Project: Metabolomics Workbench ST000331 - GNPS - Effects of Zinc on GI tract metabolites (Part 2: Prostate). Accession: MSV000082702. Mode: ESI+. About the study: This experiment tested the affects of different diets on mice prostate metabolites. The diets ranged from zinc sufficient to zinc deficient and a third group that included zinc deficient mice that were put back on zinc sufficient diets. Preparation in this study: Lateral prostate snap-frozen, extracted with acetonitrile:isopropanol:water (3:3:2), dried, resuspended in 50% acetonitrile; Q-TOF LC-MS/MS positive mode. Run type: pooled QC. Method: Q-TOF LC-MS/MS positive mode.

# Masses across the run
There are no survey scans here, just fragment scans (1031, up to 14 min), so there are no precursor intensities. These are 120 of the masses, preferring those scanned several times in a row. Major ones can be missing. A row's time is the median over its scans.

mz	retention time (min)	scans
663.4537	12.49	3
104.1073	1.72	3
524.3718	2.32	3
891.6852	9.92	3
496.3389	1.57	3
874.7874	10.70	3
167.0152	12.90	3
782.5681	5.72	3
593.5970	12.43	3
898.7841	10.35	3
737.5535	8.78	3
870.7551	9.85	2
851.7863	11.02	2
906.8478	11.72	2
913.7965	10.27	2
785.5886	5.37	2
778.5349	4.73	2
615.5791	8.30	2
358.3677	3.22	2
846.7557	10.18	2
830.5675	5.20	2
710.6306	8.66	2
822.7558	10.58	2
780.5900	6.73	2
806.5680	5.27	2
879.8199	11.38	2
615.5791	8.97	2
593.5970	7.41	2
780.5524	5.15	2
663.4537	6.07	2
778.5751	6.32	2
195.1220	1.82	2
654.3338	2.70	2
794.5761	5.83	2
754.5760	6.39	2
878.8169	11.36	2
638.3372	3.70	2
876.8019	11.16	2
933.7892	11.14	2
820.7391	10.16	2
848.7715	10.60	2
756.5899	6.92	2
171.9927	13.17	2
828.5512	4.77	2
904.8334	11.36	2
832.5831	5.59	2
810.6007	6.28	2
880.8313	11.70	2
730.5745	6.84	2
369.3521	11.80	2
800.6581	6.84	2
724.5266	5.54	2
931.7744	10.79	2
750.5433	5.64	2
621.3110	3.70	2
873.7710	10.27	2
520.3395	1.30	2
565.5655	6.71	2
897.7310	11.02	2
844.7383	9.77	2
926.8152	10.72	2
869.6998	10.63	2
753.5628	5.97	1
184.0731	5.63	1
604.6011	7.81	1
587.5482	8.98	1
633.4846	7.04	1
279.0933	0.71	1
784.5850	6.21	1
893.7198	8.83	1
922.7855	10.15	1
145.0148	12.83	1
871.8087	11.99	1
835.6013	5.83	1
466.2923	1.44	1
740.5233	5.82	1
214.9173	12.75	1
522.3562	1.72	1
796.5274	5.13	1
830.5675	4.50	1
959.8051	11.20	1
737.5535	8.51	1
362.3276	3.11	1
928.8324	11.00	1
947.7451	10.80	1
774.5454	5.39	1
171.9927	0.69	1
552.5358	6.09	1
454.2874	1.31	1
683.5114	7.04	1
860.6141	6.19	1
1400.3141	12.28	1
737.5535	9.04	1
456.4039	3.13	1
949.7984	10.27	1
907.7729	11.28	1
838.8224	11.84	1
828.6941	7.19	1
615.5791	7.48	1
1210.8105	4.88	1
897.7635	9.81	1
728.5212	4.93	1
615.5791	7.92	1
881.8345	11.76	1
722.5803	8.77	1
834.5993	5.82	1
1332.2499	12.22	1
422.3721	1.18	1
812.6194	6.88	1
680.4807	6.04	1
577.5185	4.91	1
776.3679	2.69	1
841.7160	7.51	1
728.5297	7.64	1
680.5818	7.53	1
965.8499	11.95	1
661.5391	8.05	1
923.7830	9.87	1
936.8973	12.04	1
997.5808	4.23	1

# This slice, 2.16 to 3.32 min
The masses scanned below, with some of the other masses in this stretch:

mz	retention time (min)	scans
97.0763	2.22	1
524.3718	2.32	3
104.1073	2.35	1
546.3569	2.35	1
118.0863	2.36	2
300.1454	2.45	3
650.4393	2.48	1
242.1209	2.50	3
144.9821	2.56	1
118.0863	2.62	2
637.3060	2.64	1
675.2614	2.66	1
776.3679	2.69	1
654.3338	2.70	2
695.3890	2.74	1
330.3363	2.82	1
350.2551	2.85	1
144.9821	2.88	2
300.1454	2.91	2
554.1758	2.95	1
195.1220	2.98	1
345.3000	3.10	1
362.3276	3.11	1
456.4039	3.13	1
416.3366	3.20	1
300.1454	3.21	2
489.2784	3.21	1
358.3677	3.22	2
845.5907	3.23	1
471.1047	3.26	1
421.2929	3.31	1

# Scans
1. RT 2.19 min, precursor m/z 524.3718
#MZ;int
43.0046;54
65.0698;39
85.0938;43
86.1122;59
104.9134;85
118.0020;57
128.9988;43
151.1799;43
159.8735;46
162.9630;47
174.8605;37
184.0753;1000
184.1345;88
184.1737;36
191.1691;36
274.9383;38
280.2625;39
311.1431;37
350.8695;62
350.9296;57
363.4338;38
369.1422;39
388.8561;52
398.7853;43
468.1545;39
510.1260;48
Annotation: Tentative composition C26H55NO7P+. Estimated probability 0.66. Class: Glycerophospholipids.
Peaks: 184.0753 = C12H10NO+

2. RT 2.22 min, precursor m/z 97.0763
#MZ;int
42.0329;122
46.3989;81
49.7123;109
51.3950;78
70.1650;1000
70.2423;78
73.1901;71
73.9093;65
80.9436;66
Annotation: Tentative composition C5H9N2+. Some main peaks are unassigned, so the spectrum may be mixed.

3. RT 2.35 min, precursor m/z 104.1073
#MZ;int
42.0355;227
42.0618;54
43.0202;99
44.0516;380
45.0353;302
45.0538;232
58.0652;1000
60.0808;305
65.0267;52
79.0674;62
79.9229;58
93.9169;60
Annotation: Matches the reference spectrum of Choline. Formula C5H14NO, ion [M]+, structure C(CO)[N+](C)(C)C.
Peaks: 58.0652 = C3H8N+ dimethyliminium | 60.0808 = C3H10N+ protonated trimethylamine

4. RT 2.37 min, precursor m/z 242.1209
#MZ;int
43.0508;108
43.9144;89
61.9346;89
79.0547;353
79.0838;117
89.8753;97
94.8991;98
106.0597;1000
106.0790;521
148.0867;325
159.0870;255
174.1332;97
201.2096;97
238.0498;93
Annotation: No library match. Formula: undetermined.

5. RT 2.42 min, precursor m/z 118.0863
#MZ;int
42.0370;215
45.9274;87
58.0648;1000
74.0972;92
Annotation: Tentative composition C5H12NO2+. Estimated probability 0.88.
Peaks: 58.0648 = C3H8N+ (loss of C2H4O2) | 74.0972 = C4H12N+ (loss of CO2)

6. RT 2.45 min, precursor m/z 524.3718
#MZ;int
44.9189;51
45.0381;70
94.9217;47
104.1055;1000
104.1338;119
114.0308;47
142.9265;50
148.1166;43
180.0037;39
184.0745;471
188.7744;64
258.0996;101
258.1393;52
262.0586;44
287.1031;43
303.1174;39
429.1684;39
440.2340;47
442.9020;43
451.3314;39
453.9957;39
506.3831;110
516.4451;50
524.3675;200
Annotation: Tentative composition C26H55NO7P+. Some main peaks are unassigned, so the spectrum may be mixed.

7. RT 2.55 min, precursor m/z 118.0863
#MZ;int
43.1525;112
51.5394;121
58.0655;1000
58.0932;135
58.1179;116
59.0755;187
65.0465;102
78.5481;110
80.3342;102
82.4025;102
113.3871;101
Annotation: The ion is C5H12NO2+.

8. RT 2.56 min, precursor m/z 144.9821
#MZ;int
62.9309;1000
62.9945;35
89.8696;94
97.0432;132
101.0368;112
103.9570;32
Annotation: Reads as inorganic or metal-containing ion. Estimated probability 0.80.

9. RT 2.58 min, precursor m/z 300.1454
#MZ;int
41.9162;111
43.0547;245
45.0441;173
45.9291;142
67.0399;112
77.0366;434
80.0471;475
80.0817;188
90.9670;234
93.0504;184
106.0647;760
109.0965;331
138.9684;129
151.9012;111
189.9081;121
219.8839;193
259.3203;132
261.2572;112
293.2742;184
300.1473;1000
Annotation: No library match. Formula: undetermined.

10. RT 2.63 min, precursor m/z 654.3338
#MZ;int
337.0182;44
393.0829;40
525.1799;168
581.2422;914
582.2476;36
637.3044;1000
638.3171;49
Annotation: Tentative composition C33H54NO8P2+. The call may need more than this one scan. Estimated probability 0.69.
Chance of each structure for C33H50O8P2 [M+NH4]+: CC(C)(C)c1ccc(OP2(=O)OCC3(CO2)COP(=O)(Oc2ccc(C(C)(C)C)cc2C(C)(C)C)OC3)c(C(C)(C)C)c1 (0.34) | none of these (0.66)
Peaks: 337.0182 = C18H11O3P2+ | 525.1799 = C25H35O8P2+ (loss of C8H19N) | 581.2422 = C29H43O8P2+ (loss of C4H11N) | 637.3044 = C33H51O8P2+ (loss of NH3)

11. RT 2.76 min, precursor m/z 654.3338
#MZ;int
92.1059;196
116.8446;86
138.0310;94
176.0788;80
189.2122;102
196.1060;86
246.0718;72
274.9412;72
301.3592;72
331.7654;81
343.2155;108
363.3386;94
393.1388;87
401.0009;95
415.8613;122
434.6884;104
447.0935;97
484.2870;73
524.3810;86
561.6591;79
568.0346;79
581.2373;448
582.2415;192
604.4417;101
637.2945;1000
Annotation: Tentative composition C33H54NO8P2+. The call may need more than this one scan.

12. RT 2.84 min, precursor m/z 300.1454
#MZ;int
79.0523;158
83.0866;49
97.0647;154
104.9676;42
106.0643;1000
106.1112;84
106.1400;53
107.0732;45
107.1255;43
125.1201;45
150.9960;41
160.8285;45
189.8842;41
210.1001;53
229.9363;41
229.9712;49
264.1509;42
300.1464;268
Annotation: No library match. Formula: undetermined. Mass differences fit C8H13NO5 to 97.0647.

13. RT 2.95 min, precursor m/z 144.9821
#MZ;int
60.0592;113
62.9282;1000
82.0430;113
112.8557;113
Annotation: Tentative composition C2H7ClO3P+. Some main peaks are unassigned, so the spectrum may be mixed.

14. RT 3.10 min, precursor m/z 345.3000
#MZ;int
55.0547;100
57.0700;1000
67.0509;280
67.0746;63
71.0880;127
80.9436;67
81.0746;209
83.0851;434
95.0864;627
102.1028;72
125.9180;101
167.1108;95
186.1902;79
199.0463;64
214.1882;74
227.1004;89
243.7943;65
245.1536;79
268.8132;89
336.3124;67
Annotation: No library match. Formula: undetermined.

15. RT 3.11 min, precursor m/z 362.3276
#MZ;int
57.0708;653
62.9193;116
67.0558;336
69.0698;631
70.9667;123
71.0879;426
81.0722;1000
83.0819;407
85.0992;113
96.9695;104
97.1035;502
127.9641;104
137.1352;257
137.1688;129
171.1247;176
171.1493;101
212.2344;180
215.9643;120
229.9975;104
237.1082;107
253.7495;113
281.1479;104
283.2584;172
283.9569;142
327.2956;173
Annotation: Tentative composition C20H44NO4+. Some main peaks are unassigned, so the spectrum may be mixed.

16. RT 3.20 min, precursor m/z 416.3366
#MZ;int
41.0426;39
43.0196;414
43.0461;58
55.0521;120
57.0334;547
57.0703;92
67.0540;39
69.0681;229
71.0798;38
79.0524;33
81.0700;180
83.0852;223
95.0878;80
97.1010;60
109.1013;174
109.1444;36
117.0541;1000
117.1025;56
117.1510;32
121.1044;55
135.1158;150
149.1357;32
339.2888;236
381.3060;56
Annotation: Tentative composition C23H46NO5+.
Peaks: 57.0334 = C3H5O+ | 57.0703 = C4H9+ | 81.0700 = C6H9+ | 83.0852 = C6H11+ | 97.1010 = C7H13+ | 109.1013 = C8H13+ | 117.0541 = C5H9O3+ | 339.2888 = C21H39O3+ (loss of C2H7NO2)

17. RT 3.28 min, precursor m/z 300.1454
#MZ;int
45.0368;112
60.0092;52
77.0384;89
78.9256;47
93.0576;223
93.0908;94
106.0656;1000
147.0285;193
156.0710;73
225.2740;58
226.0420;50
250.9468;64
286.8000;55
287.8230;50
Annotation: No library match. Formula candidates: C14H22NO6+, score 0.46.

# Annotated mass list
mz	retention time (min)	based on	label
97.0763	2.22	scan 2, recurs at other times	tentatively C5H9N2+ (the spectrum may be mixed) (perhaps background, or a peak's tail)
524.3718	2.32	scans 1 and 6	tentatively C26H55NO7P+
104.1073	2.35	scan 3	putatively Choline, C5H14NO [M]+
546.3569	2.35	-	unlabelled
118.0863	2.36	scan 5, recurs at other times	tentatively C5H12NO2+ (perhaps background, or a peak's tail)
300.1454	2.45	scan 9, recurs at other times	unlabelled (perhaps background, or a peak's tail)
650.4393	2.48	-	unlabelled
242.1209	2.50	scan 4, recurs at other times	unlabelled (perhaps background, or a peak's tail)
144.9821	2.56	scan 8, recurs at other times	probably an inorganic or metal-containing ion (perhaps background, or a peak's tail)
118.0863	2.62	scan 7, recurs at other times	probably C5H12NO2+ (perhaps background, or a peak's tail)
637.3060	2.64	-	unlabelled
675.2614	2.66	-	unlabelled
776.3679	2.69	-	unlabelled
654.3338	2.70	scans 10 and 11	tentatively C33H54NO8P2+
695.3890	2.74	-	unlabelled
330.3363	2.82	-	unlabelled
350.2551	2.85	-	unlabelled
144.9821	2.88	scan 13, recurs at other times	tentatively C2H7ClO3P+ (the spectrum may be mixed) (perhaps background, or a peak's tail)
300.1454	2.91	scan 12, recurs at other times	unlabelled (perhaps background, or a peak's tail)
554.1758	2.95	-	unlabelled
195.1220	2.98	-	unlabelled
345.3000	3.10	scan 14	unlabelled
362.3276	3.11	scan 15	tentatively C20H44NO4+ (the spectrum may be mixed)
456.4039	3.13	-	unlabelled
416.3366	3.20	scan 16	tentatively C23H46NO5+
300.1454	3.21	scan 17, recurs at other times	unlabelled (perhaps background, or a peak's tail)
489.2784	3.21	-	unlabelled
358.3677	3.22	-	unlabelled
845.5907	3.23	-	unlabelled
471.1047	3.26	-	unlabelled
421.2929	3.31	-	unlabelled